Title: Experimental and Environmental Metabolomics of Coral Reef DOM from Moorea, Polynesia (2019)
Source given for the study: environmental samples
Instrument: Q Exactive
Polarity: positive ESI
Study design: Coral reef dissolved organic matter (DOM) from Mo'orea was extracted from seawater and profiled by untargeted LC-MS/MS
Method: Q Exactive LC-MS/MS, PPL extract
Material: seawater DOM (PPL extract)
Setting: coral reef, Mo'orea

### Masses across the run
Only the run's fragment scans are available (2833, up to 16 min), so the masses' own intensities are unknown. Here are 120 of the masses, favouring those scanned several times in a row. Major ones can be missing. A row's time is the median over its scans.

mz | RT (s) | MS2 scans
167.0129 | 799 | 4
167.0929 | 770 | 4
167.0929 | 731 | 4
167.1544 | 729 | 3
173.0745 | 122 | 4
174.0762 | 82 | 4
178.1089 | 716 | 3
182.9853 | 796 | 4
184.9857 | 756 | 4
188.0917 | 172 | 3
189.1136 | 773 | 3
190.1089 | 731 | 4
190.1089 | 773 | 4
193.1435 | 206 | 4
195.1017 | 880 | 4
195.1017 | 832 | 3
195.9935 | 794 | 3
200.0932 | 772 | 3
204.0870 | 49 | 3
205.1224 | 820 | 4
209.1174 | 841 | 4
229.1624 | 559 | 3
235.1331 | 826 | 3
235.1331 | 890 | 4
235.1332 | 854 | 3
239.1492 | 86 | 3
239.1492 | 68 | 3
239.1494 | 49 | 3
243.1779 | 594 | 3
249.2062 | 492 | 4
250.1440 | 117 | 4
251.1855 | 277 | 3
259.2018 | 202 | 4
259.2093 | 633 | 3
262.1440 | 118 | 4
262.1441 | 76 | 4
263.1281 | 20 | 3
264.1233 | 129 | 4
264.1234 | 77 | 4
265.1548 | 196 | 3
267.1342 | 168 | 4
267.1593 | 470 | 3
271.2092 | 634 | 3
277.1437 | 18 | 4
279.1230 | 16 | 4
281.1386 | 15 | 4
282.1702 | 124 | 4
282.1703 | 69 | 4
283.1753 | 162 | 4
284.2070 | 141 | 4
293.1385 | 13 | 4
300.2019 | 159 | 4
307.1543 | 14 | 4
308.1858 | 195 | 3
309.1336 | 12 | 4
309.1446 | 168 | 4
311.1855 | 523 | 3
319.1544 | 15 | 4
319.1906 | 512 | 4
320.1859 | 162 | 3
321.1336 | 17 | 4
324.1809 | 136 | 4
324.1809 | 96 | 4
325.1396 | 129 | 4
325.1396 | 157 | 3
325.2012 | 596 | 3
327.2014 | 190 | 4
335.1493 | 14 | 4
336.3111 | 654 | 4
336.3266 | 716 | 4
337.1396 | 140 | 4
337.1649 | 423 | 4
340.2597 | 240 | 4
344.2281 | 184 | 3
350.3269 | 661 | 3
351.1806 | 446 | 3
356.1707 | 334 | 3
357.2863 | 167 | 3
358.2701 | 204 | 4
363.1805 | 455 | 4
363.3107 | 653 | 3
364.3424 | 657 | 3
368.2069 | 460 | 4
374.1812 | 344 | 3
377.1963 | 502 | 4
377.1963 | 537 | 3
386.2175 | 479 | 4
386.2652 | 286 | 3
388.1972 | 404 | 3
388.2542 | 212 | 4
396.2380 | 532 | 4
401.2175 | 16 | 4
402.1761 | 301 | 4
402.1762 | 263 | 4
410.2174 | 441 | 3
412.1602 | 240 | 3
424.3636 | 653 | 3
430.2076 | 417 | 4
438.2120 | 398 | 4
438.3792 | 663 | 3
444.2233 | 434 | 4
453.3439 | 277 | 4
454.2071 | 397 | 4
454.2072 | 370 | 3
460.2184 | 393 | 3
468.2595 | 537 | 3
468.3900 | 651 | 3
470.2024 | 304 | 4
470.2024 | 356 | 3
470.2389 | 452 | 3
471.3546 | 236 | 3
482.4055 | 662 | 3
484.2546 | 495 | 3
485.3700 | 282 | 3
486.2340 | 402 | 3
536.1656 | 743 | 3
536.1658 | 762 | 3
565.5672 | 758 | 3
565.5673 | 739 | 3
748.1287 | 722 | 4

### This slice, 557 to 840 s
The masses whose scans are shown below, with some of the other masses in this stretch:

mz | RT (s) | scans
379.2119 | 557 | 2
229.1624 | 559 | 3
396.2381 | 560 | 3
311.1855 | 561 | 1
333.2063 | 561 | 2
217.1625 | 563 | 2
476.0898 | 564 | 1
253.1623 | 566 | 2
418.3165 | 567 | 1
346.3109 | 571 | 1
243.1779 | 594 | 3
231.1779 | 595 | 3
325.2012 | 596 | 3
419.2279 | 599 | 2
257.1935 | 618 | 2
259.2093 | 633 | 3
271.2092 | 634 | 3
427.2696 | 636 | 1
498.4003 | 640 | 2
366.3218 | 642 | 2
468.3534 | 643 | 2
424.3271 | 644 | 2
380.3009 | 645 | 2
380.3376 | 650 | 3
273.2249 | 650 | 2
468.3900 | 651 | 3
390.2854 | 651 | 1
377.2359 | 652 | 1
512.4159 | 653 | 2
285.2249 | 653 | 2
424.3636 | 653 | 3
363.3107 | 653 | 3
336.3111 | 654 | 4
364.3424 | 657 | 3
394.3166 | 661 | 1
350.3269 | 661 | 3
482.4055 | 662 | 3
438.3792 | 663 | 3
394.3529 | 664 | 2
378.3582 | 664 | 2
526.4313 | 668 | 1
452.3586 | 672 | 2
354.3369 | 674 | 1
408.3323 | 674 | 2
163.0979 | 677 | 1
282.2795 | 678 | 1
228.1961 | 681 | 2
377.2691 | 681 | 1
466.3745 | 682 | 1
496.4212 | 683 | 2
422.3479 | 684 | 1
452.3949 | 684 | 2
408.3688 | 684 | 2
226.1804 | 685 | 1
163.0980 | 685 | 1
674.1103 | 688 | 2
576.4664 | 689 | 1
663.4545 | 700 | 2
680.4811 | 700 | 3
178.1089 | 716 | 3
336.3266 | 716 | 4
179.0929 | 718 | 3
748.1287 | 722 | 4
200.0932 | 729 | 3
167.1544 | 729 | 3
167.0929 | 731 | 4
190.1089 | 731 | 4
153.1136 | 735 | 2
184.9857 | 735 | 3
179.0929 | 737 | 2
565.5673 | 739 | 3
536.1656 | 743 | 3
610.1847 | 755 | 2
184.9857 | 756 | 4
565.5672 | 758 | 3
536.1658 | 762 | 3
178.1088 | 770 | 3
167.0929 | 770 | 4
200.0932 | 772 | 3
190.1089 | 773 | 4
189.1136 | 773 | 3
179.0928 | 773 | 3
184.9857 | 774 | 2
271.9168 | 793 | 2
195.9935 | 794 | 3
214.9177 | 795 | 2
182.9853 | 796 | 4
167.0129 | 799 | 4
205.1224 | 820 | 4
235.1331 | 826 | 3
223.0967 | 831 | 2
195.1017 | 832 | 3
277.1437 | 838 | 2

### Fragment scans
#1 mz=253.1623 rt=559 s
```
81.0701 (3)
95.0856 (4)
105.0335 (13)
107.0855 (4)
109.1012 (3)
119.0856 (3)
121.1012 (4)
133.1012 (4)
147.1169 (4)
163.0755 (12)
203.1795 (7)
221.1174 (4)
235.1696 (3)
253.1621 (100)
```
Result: Small ions: 147.1169 C11H15+, 133.1012 C10H13+, 121.1012 C9H13+, 119.0856 C9H11+, 109.1012 C8H13+, 107.0855 C8H11+, 95.0856 C7H11+, 81.0701 C6H9+. Formula: undetermined. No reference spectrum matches.

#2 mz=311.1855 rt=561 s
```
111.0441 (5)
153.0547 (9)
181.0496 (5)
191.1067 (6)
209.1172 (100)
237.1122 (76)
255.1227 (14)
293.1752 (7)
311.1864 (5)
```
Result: Likely formula C17H26O5 ([M+H]+, ion C17H27O5+). Estimated probability 0.82.
Peaks: 311.1864 precursor | 293.1752 C17H25O4+ | 255.1227 C13H19O5+ | 237.1122 C13H17O4+ | 209.1172 C12H17O3+ | 191.1067 C12H15O2+ | 181.0496 C9H9O4+ | 153.0547 C8H9O3+ | 111.0441 C6H7O2+

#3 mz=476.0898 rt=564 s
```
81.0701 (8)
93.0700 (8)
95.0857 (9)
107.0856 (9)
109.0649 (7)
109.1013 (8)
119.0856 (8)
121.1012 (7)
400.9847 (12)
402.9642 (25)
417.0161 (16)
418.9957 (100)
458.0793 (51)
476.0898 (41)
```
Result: Losses from the precursor: H2O to 458.0793, C3H9N to 417.0161. Small ions: 121.1012 C9H13+, 119.0856 C9H11+, 109.1013 C8H13+, 109.0649 C7H9O+, 107.0856 C8H11+, 95.0857 C7H11+, 93.0700 C7H9+, 81.0701 C6H9+. Formula: undetermined. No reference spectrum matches.

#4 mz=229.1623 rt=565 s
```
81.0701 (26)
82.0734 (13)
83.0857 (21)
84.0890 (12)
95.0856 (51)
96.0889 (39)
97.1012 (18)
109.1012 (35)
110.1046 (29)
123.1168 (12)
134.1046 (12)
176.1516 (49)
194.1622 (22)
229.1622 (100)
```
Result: Ion formula probably C13H25OS+.

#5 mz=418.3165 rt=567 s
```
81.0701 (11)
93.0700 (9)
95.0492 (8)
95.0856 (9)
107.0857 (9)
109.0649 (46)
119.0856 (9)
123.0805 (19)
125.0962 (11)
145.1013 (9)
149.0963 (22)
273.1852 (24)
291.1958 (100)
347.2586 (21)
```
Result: Likely formula C22H40O6 ([M+NH4]+, ion C22H44NO6+). This scan alone may not settle the call. Estimated probability 0.74.
Peaks: 347.2586 C22H35O3+ | 149.0963 C10H13O+ | 145.1013 C11H13+ | 125.0962 C8H13O+ | 123.0805 C8H11O+ | 119.0856 C9H11+ | 109.0649 C7H9O+ | 107.0857 C8H11+ | 95.0856 C7H11+ | 95.0492 C6H7O+ | 93.0700 C7H9+ | 81.0701 C6H9+

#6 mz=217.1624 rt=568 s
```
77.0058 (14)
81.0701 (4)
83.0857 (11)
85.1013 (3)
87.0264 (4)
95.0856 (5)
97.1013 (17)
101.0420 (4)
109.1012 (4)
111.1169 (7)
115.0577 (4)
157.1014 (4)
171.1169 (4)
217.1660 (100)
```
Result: Ranked ion formulas (unconfirmed): C12H25OS+, score 0.75. The first would be C12H24OS as [M+H]+. Under C12H25OS+: assigned product ions: 115.0577 C6H11S+, 111.1169 C8H15+, 109.1012 C8H13+, 101.0420 C5H9S+, 97.1013 C7H13+, 95.0856 C7H11+, 87.0264 C4H7S+, 85.1013 C6H13+, 83.0857 C6H11+, 81.0701 C6H9+, 77.0058 C2H5OS+. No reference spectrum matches.

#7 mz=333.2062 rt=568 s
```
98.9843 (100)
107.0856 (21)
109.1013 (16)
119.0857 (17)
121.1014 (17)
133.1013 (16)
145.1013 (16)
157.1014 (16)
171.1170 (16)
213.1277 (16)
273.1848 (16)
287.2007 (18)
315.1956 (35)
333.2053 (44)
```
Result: The ion is C20H29O4+. Estimated probability 1.00.
Peaks: 333.2053 precursor | 315.1956 C20H27O3+ | 287.2007 C19H27O2+ | 273.1848 C18H25O2+ | 213.1277 C15H17O+ | 171.1170 C13H15+ | 157.1014 C12H13+ | 145.1013 C11H13+ | 133.1013 C10H13+ | 121.1014 C9H13+ | 119.0857 C9H11+ | 109.1013 C8H13+ | 107.0856 C8H11+

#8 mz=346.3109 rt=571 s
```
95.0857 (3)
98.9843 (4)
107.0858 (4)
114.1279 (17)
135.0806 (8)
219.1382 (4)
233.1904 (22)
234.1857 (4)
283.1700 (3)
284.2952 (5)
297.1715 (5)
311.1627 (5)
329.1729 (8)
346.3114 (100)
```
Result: The ion is C23H40NO+. This scan alone may not settle the call. Estimated probability 0.94.
Peaks: 346.3114 precursor | 234.1857 C15H24NO+ | 233.1904 C16H25O+ | 135.0806 C9H11O+ | 114.1279 C7H16N+ | 107.0858 C8H11+ | 95.0857 C7H11+

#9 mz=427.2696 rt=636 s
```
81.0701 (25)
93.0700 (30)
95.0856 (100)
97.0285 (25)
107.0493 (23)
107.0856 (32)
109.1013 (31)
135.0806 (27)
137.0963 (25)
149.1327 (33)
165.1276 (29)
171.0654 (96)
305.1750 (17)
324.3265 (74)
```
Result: Likely formula C23H38O7 ([M+H]+, ion C23H39O7+). Estimated probability 0.86.
Peaks: 171.0654 C8H11O4+ | 165.1276 C11H17O+ | 149.1327 C11H17+ | 137.0963 C9H13O+ | 135.0806 C9H11O+ | 109.1013 C8H13+ | 107.0856 C8H11+ | 107.0493 C7H7O+ | 97.0285 C5H5O2+ | 95.0856 C7H11+ | 93.0700 C7H9+ | 81.0701 C6H9+

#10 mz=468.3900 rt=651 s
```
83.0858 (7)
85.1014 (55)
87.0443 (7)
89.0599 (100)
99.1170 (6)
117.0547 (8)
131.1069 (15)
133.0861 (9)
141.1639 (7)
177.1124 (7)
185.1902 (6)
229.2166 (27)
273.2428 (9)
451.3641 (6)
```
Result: Likely formula C24H50O7 ([M+NH4]+, ion C24H54NO7+). Estimated probability 0.99.
Peaks: 451.3641 C24H51O7+ | 229.2166 C14H29O2+ | 185.1902 C12H25O+ | 141.1639 C10H21+ | 131.1069 C7H15O2+ | 117.0547 C5H9O3+ | 99.1170 C7H15+ | 87.0443 C4H7O2+ | 85.1014 C6H13+ | 83.0858 C6H11+

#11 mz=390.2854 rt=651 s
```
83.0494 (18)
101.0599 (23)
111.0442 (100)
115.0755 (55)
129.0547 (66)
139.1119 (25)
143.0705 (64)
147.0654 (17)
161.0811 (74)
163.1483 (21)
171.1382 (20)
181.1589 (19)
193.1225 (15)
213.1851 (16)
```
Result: Likely formula C20H36O6 ([M+NH4]+, ion C20H40NO6+). Estimated probability 0.98.
Peaks: 213.1851 C13H25O2+ | 193.1225 C12H17O2+ | 181.1589 C12H21O+ | 171.1382 C10H19O2+ | 163.1483 C12H19+ | 161.0811 C7H13O4+ | 147.0654 C6H11O4+ | 143.0705 C7H11O3+ | 139.1119 C9H15O+ | 129.0547 C6H9O3+ | 115.0755 C6H11O2+ | 111.0442 C6H7O2+ | 101.0599 C5H9O2+ | 83.0494 C5H7O+

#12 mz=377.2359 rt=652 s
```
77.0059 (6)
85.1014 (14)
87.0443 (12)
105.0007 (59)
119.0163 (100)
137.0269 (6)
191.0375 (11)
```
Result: Likely formula C19H36O5S ([M+H]+, ion C19H37O5S+). Estimated probability 0.92.
Peaks: 191.0375 C7H11O4S+ | 137.0269 C4H9O3S+ | 119.0163 C4H7O2S+ | 105.0007 C3H5O2S+ | 87.0443 C4H7O2+ | 85.1014 C6H13+ | 77.0059 C2H5OS+

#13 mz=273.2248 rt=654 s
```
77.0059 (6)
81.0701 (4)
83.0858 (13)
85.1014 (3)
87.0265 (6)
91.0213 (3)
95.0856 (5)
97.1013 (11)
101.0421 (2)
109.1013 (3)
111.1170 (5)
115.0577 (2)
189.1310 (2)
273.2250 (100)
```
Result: Likely formula C16H32OS ([M+H]+, ion C16H33OS+). Estimated probability 0.90.
Peaks: 273.2250 precursor | 189.1310 C10H21OS+ | 115.0577 C6H11S+ | 111.1170 C8H15+ | 109.1013 C8H13+ | 101.0421 C5H9S+ | 97.1013 C7H13+ | 95.0856 C7H11+ | 91.0213 C3H7OS+ | 87.0265 C4H7S+ | 85.1014 C6H13+ | 83.0858 C6H11+ | 81.0701 C6H9+ | 77.0059 C2H5OS+

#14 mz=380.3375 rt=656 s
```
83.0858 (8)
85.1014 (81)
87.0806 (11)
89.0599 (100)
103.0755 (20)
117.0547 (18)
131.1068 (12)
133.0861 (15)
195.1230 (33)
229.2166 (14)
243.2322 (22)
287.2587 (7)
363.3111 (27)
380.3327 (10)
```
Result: [M+NH4]+ of C20H42O5; probably 3,6,9,12-Tetraoxatetracosan-1-ol, CCCCCCCCCCCCOCCOCCOCCOCCO or a near isomer. Estimated probability 0.89. Likely class: Organooxygen compounds.
Peaks: 363.3111 C20H43O5+ | 287.2587 C17H35O3+ | 195.1230 C8H19O5+ | 131.1068 C7H15O2+ | 117.0547 C5H9O3+ | 103.0755 C5H11O2+ | 87.0806 C5H11O+ | 85.1014 C6H13+ | 83.0858 C6H11+
Ranked candidates for C20H42O5 [M+NH4]+: 3,6,9,12-Tetraoxatetracosan-1-ol, CCCCCCCCCCCCOCCOCCOCCOCCO 0.32 | CCCCCCCCCCOCCOCCOCC(C)OCC(C)O (in silico) 0.07 | other 0.61

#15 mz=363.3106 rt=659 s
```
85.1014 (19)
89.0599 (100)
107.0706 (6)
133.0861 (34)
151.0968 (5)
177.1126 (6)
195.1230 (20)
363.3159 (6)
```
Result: Elutes with scan 14, and together they fit one molecule, C20H42O5, as [M+NH4]+ there and [M+H]+ here. So this ion is probably C20H43O5+.
Peaks: 195.1230 C8H19O5+ | 151.0968 C6H15O4+ | 107.0706 C4H11O3+ | 85.1014 C6H13+

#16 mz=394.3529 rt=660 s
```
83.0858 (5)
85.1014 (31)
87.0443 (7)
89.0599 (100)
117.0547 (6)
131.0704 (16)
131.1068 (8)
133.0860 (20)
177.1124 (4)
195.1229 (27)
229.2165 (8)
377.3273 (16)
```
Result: Likely formula C21H44O5 ([M+NH4]+, ion C21H48NO5+). Estimated probability 0.96. Likely class: Organooxygen compounds.
Peaks: 377.3273 C21H45O5+ | 195.1229 C8H19O5+ | 131.1068 C7H15O2+ | 131.0704 C6H11O3+ | 117.0547 C5H9O3+ | 87.0443 C4H7O2+ | 85.1014 C6H13+ | 83.0858 C6H11+
Ranked candidates for C21H44O5 [M+NH4]+: 2-[2-[2-(2-tridecoxyethoxy)ethoxy]ethoxy]ethanol, CCCCCCCCCCCCCOCCOCCOCCOCCO 0.39 | 2-[2-[2-[2-(11-methyldodecoxy)ethoxy]ethoxy]ethoxy]ethanol, CC(C)CCCCCCCCCCOCCOCCOCCOCCO 0.11 | CCCCCCCCCC(C)CCOCCOCCOCCOCCO (in silico) 0.03 | other 0.47

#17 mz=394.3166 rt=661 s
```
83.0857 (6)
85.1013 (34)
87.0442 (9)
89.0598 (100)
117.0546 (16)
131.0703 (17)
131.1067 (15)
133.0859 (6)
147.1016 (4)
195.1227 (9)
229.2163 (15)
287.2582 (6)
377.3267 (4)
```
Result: Likely formula C20H40O6 ([M+NH4]+, ion C20H44NO6+). Estimated probability 0.96. Likely class: Carboxylic acids and derivatives.
Peaks: 287.2582 C17H35O3+ | 229.2163 C14H29O2+ | 195.1227 C8H19O5+ | 147.1016 C7H15O3+ | 133.0859 C6H13O3+ | 131.1067 C7H15O2+ | 131.0703 C6H11O3+ | 117.0546 C5H9O3+ | 89.0598 C4H9O2+ | 87.0442 C4H7O2+ | 85.1013 C6H13+ | 83.0857 C6H11+

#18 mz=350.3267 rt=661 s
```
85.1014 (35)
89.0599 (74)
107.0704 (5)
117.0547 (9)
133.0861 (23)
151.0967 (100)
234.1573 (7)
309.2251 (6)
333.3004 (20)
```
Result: Likely formula C19H40O4 ([M+NH4]+, ion C19H44NO4+). Estimated probability 0.97.
Peaks: 333.3004 C19H41O4+ | 151.0967 C6H15O4+ | 117.0547 C5H9O3+ | 107.0704 C4H11O3+ | 85.1014 C6H13+
Ranked candidates for C19H40O4 [M+NH4]+: 2-[2-(2-tridecoxyethoxy)ethoxy]ethanol, CCCCCCCCCCCCCOCCOCCOCCO 0.48 | other 0.52

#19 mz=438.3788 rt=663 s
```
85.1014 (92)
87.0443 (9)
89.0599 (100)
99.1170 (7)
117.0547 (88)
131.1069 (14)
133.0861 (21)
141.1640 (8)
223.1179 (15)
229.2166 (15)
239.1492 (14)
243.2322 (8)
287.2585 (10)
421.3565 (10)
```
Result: Likely formula C23H48O6 ([M+NH4]+, ion C23H52NO6+). Estimated probability 0.94.
Peaks: 239.1492 C10H23O6+ | 229.2166 C14H29O2+ | 223.1179 C9H19O6+ | 141.1640 C10H21+ | 131.1069 C7H15O2+ | 117.0547 C5H9O3+ | 99.1170 C7H15+ | 87.0443 C4H7O2+ | 85.1014 C6H13+

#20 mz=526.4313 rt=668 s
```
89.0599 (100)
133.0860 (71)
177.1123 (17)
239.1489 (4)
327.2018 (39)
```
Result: Likely formula C27H56O8 ([M+NH4]+, ion C27H60NO8+). Estimated probability 0.99. Likely class: Organooxygen compounds.
Peaks: 327.2018 C14H31O8+ | 239.1489 C10H23O6+
Ranked candidates for C27H56O8 [M+NH4]+: CCCCCCCCCCCCCOCCOCCOCCOCCOCCOCCOCCO 0.19 | CCCCCCCCCCCC(C)OCCOCCOCCOCCOCCOCCOCCO (in silico) 0.10 | other 0.71

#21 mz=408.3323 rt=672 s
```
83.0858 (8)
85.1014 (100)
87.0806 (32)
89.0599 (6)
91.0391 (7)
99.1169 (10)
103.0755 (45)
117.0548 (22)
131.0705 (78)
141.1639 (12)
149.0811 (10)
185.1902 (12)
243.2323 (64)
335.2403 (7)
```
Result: Likely formula C21H42O6 ([M+NH4]+, ion C21H46NO6+). Estimated probability 0.99.
Peaks: 243.2323 C15H31O2+ | 185.1902 C12H25O+ | 149.0811 C6H13O4+ | 141.1639 C10H21+ | 131.0705 C6H11O3+ | 117.0548 C5H9O3+ | 103.0755 C5H11O2+ | 99.1169 C7H15+ | 91.0391 C3H7O3+ | 87.0806 C5H11O+ | 85.1014 C6H13+ | 83.0858 C6H11+

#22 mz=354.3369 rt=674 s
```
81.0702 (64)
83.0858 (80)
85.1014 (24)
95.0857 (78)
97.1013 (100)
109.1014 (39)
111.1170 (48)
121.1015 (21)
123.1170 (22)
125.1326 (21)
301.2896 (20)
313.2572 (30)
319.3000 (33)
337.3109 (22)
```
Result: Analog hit: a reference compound | NCCCCCCCCCCCCCCCC(=O)C1CCCCC1 | [M+H]+ | delta +15.9949 | +O. 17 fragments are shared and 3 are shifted. Likely C22H43NO2, observed as [M+H]+. The link is tentative.
Peaks: 337.3109 C22H41O2+ | 319.3000 C22H39O+ | 125.1326 C9H17+ | 123.1170 C9H15+ | 121.1015 C9H13+ | 111.1170 C8H15+ | 109.1014 C8H13+ | 97.1013 C7H13+ | 95.0857 C7H11+ | 85.1014 C6H13+ | 83.0858 C6H11+ | 81.0702 C6H9+

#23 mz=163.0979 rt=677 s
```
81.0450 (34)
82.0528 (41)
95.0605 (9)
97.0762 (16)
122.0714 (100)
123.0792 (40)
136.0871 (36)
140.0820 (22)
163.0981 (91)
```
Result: The ion is C8H11N4+. Estimated probability 1.00.
Peaks: 163.0981 precursor | 136.0871 C7H10N3+ | 123.0792 C6H9N3+• | 122.0714 C6H8N3+ | 97.0762 C5H9N2+ | 95.0605 C5H7N2+ | 81.0450 C4H5N2+

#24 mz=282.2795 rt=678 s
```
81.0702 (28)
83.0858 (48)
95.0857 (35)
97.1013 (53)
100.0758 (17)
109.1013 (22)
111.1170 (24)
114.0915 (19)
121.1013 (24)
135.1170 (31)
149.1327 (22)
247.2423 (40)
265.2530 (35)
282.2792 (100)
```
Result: The ion is C18H36NO+. Estimated probability 1.00.
Peaks: 282.2792 precursor | 265.2530 C18H33O+ | 247.2423 C18H31+ | 149.1327 C11H17+ | 135.1170 C10H15+ | 121.1013 C9H13+ | 114.0915 C6H12NO+ | 111.1170 C8H15+ | 109.1013 C8H13+ | 100.0758 C5H10NO+ | 97.1013 C7H13+ | 95.0857 C7H11+ | 83.0858 C6H11+ | 81.0702 C6H9+

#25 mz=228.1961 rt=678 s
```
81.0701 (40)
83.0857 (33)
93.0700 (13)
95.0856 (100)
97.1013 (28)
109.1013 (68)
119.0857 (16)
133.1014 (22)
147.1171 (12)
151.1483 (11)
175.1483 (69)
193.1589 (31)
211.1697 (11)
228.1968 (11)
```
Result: The ion is C13H26NO2+. Estimated probability 1.00. Likely class: Fatty Acyls.
Peaks: 228.1968 precursor | 211.1697 C13H23O2+ | 193.1589 C13H21O+ | 175.1483 C13H19+ | 151.1483 C11H19+ | 147.1171 C11H15+ | 133.1014 C10H13+ | 119.0857 C9H11+ | 109.1013 C8H13+ | 97.1013 C7H13+ | 95.0856 C7H11+ | 93.0700 C7H9+ | 83.0857 C6H11+ | 81.0701 C6H9+

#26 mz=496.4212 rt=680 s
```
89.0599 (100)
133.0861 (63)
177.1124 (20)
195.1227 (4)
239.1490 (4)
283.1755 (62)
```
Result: Likely formula C26H54O7 ([M+NH4]+, ion C26H58NO7+). Estimated probability 0.92. Likely class: Organooxygen compounds.
Peaks: 283.1755 C12H27O7+ | 239.1490 C10H23O6+ | 195.1227 C8H19O5+

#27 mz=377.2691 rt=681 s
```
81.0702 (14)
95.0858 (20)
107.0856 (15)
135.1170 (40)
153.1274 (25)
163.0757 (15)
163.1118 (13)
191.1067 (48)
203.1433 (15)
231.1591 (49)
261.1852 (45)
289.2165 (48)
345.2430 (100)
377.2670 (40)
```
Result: The ion is C23H37O4+. Estimated probability 0.99.
Peaks: 377.2670 precursor | 345.2430 C22H33O3+ | 289.2165 C19H29O2+ | 261.1852 C17H25O2+ | 231.1591 C12H23O4+ | 203.1433 C14H19O+ | 191.1067 C12H15O2+ | 163.1118 C11H15O+ | 163.0757 C10H11O2+ | 153.1274 C10H17O+ | 135.1170 C10H15+ | 107.0856 C8H11+ | 95.0858 C7H11+ | 81.0702 C6H9+

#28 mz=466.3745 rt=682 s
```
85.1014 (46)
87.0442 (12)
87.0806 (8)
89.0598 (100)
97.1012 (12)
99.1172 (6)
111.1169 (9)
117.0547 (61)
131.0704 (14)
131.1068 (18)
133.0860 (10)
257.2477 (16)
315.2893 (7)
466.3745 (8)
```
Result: Ion formula probably C24H52NO7+. Estimated probability 0.61.
Peaks: 466.3745 precursor | 315.2893 C19H39O3+ | 257.2477 C16H33O2+ | 131.1068 C7H15O2+ | 131.0704 C6H11O3+ | 117.0547 C5H9O3+ | 111.1169 C8H15+ | 99.1172 C7H15+ | 97.1012 C7H13+ | 87.0806 C5H11O+ | 87.0442 C4H7O2+ | 85.1014 C6H13+
Ranked candidates for C24H48O7 [M+NH4]+: CCCCCCCCCCCCOCCOCCOCCOCCOCCOCC=O (in silico) 0.13 | other 0.87

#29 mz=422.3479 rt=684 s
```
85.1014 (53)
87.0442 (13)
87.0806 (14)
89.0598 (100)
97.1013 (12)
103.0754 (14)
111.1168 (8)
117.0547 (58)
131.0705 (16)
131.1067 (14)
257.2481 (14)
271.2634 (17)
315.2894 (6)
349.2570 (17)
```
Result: Likely formula C22H44O6 ([M+NH4]+, ion C22H48NO6+). Estimated probability 0.96.
Peaks: 315.2894 C19H39O3+ | 271.2634 C17H35O2+ | 257.2481 C16H33O2+ | 131.1067 C7H15O2+ | 131.0705 C6H11O3+ | 117.0547 C5H9O3+ | 111.1168 C8H15+ | 103.0754 C5H11O2+ | 97.1013 C7H13+ | 87.0806 C5H11O+ | 87.0442 C4H7O2+ | 85.1014 C6H13+
Ranked candidates for C22H44O6 [M+NH4]+: 3-[2-[2-(2-tridecoxyethoxy)ethoxy]ethoxy]propanoic acid, CCCCCCCCCCCCCOCCOCCOCCOCCC(=O)O 0.08 | methyl 2-[2-[2-(2-tridecoxyethoxy)ethoxy]ethoxy]acetate, CCCCCCCCCCCCCOCCOCCOCCOCC(=O)OC 0.05 | other 0.87

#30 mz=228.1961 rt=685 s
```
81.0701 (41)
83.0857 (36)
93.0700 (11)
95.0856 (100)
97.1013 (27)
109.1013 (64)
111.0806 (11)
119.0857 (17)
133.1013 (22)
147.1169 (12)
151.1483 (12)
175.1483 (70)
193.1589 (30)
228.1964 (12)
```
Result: The ion is C13H26NO2+. Estimated probability 1.00. Likely class: Fatty Acyls.
Peaks: 228.1964 precursor | 193.1589 C13H21O+ | 175.1483 C13H19+ | 151.1483 C11H19+ | 147.1169 C11H15+ | 133.1013 C10H13+ | 119.0857 C9H11+ | 111.0806 C7H11O+ | 109.1013 C8H13+ | 97.1013 C7H13+ | 95.0856 C7H11+ | 93.0700 C7H9+ | 83.0857 C6H11+ | 81.0701 C6H9+

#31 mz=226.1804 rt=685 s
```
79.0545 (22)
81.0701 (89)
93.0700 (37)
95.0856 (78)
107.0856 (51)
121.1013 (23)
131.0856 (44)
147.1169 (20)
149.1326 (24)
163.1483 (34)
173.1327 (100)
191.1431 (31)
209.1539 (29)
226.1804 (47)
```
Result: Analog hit: Brassylic acid | O=C(O)CCCCCCCCCCCC(=O)O | [M+H-H2O]+ | delta -0.9840 | +HN -O. 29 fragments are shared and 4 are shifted. Ion formula C13H24NO2+. Most simply O replaced by NH (such as acid to amide), position undetermined. The scaffold is a hypothesis.
Peaks: 226.1804 precursor | 209.1539 C13H21O2+ | 191.1431 C13H19O+ | 173.1327 C13H17+ | 163.1483 C12H19+ | 149.1326 C11H17+ | 147.1169 C11H15+ | 131.0856 C10H11+ | 121.1013 C9H13+ | 107.0856 C8H11+ | 95.0856 C7H11+ | 93.0700 C7H9+ | 81.0701 C6H9+ | 79.0545 C6H7+

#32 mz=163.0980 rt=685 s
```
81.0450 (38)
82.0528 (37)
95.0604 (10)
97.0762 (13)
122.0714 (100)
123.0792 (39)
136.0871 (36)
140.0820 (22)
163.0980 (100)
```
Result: The ion is C8H11N4+. Estimated probability 1.00.
Peaks: 163.0980 precursor | 136.0871 C7H10N3+ | 123.0792 C6H9N3+• | 122.0714 C6H8N3+ | 97.0762 C5H9N2+ | 95.0604 C5H7N2+ | 81.0450 C4H5N2+

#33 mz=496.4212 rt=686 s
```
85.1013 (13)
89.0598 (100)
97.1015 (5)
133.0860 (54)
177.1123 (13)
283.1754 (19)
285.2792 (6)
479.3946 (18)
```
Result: Likely formula C26H54O7 ([M+NH4]+, ion C26H58NO7+). Estimated probability 1.00. Likely class: Organooxygen compounds.
Peaks: 479.3946 C26H55O7+ | 283.1754 C12H27O7+ | 97.1015 C7H13+ | 85.1013 C6H13+
Ranked candidates for C26H54O7 [M+NH4]+: 3,6,9,12,15,18-Hexaoxadotriacontan-1-ol, CCCCCCCCCCCCCCOCCOCCOCCOCCOCCOCCO 0.57 | other 0.43

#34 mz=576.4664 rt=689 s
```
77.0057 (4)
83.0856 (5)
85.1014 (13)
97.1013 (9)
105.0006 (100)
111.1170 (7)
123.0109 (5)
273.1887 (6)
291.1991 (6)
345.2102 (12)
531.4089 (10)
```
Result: The ion is C32H66NO5S+. Estimated probability 0.96. Likely class: Carboxylic acids and derivatives.
Peaks: 531.4089 C30H59O5S+ | 291.1991 C15H31O3S+ | 273.1887 C15H29O2S+ | 123.0109 C3H7O3S+ | 111.1170 C8H15+ | 105.0006 C3H5O2S+ | 97.1013 C7H13+ | 85.1014 C6H13+ | 83.0856 C6H11+ | 77.0057 C2H5OS+

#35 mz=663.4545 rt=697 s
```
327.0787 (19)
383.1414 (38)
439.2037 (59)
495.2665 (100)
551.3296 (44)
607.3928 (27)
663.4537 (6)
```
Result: Tris(2,4-di-tert-butylphenyl)phosphate, C42H63O4P, [M+H]+, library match (level 2). SMILES CC(C)(C)c1ccc(OP(=O)(Oc2ccc(C(C)(C)C)cc2C(C)(C)C)Oc2ccc(C(C)(C)C)cc2C(C)(C)C)c(C(C)(C)C)c1. Compound class: Organic phosphoric acids and derivatives.
Peaks: 663.4537 precursor | 607.3928 C38H56O4P+ | 551.3296 C34H48O4P+ | 495.2665 C30H40O4P+ | 439.2037 C26H32O4P+ | 383.1414 C22H24O4P+

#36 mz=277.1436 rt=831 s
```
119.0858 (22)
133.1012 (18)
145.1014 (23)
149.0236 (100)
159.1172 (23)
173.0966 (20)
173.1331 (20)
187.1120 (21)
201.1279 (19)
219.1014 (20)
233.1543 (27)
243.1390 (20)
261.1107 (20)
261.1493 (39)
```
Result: Ion formula probably C16H21O4+. Estimated probability 0.89.
Peaks: 233.1543 C15H21O2+ | 219.1014 C13H15O3+ | 201.1279 C14H17O+ | 187.1120 C13H15O+ | 173.1331 C13H17+ | 173.0966 C12H13O+ | 159.1172 C12H15+ | 149.0236 C8H5O3+ | 145.1014 C11H13+ | 133.1012 C10H13+ | 119.0858 C9H11+

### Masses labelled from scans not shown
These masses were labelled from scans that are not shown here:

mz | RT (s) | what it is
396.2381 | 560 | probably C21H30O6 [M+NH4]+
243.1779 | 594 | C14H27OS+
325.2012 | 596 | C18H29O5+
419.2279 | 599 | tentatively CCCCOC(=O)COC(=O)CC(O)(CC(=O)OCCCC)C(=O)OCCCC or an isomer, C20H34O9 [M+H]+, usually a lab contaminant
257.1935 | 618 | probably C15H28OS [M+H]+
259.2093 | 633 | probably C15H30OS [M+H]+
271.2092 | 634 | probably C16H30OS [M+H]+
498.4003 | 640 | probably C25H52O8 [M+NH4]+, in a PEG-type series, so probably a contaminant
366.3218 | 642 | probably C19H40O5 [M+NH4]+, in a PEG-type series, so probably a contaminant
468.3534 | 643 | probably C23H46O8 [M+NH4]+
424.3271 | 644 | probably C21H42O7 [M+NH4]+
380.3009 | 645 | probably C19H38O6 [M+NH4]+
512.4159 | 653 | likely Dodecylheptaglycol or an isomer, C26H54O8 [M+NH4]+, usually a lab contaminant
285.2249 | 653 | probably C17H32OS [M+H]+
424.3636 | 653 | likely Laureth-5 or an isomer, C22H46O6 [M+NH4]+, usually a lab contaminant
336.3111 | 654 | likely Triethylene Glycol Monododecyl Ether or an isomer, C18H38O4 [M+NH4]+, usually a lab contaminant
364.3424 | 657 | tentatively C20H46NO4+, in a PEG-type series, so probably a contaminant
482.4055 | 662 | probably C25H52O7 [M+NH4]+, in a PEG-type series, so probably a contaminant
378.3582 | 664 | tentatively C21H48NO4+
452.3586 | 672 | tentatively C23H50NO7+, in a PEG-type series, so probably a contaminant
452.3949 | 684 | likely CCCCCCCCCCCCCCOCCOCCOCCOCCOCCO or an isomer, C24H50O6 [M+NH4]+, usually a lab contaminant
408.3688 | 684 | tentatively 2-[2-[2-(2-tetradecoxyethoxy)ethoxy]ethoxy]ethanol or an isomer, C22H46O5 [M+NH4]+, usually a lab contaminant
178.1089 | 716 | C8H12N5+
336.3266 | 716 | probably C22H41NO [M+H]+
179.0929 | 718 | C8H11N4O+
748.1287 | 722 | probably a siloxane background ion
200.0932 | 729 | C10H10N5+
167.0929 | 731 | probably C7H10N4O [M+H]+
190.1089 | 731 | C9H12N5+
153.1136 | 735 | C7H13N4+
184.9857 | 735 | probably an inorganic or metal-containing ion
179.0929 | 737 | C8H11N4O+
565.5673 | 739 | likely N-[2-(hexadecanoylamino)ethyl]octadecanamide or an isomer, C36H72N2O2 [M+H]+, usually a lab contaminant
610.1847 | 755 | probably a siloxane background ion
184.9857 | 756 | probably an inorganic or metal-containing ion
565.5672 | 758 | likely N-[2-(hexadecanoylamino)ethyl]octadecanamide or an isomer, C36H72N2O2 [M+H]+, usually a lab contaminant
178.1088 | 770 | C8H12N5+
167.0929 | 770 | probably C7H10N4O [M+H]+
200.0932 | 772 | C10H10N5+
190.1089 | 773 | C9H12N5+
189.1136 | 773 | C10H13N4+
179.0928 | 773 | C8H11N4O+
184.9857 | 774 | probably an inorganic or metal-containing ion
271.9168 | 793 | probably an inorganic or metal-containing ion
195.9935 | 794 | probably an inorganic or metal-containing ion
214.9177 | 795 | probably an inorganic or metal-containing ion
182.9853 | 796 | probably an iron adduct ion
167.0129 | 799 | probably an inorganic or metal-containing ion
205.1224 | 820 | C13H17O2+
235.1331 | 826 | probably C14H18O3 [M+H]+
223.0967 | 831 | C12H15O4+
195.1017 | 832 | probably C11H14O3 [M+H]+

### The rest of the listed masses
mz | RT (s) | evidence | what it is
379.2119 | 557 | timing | probably [M+H]+ of the molecule that gives 396.2381 (C21H30O6)
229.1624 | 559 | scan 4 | tentatively C13H25OS+
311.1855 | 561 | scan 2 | probably C17H26O5 [M+H]+
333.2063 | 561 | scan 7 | C20H29O4+
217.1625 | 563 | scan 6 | unknown
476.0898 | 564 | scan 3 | unknown
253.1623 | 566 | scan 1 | unknown
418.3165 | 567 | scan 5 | probably C22H40O6 [M+NH4]+
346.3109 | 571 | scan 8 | probably C23H40NO+
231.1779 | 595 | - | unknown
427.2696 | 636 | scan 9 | probably C23H38O7 [M+H]+
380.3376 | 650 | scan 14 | likely 3,6,9,12-Tetraoxatetracosan-1-ol or an isomer, C20H42O5 [M+NH4]+, usually a lab contaminant
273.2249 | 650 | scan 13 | probably C16H32OS [M+H]+
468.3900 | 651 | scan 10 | probably C24H50O7 [M+NH4]+, in a PEG-type series, so probably a contaminant
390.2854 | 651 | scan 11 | probably C20H36O6 [M+NH4]+
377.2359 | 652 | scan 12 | probably C19H36O5S [M+H]+
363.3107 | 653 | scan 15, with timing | probably [M+H]+ of the molecule that gives 380.3376 (likely 3,6,9,12-Tetraoxatetracosan-1-ol or an isomer), usually a lab contaminant
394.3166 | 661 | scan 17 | probably C20H40O6 [M+NH4]+, in a PEG-type series, so probably a contaminant
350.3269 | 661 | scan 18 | probably C19H40O4 [M+NH4]+, in a PEG-type series, so probably a contaminant
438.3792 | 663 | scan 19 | probably C23H48O6 [M+NH4]+, in a PEG-type series, so probably a contaminant
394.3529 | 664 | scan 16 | probably C21H44O5 [M+NH4]+, in a PEG-type series, so probably a contaminant
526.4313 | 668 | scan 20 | probably C27H56O8 [M+NH4]+, in a PEG-type series, so probably a contaminant
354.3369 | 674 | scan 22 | probably C22H43NO2 [M+H]+
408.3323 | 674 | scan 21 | probably C21H42O6 [M+NH4]+, in a PEG-type series, so probably a contaminant
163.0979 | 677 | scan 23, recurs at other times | C8H11N4+ (perhaps background, or a peak's tail)
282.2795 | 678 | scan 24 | C18H36NO+
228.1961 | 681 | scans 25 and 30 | C13H26NO2+
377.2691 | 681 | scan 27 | C23H37O4+
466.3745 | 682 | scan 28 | tentatively C24H52NO7+
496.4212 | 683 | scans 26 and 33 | probably C26H54O7 [M+NH4]+, in a PEG-type series, so probably a contaminant
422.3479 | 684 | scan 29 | probably C22H44O6 [M+NH4]+
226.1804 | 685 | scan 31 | C13H24NO2+
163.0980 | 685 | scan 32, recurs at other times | C8H11N4+ (perhaps background, or a peak's tail)
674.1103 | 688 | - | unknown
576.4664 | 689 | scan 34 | C32H66NO5S+
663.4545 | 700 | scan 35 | putatively Tris(2,4-di-tert-butylphenyl)phosphate, C42H63O4P [M+H]+, usually a lab contaminant
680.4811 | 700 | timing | probably [M+NH4]+ of the molecule that gives 663.4545 (putatively Tris(2,4-di-tert-butylphenyl)phosphate), usually a lab contaminant
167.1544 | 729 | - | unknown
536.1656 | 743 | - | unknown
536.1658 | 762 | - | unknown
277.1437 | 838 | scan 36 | tentatively C16H21O4+

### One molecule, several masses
- At 560 s, 2 masses probably come from one molecule, C21H30O6: 396.2381 [M+NH4]+ and 379.2119 [M+H]+.
- At 650 s, 2 masses probably come from one molecule, likely 3,6,9,12-Tetraoxatetracosan-1-ol or an isomer (C20H42O5), usually a lab contaminant: 380.3376 [M+NH4]+ and 363.3107 [M+H]+.
- At 700 s, 2 masses probably come from one molecule, putatively Tris(2,4-di-tert-butylphenyl)phosphate (C42H63O4P), usually a lab contaminant: 663.4545 [M+H]+ and 680.4811 [M+NH4]+.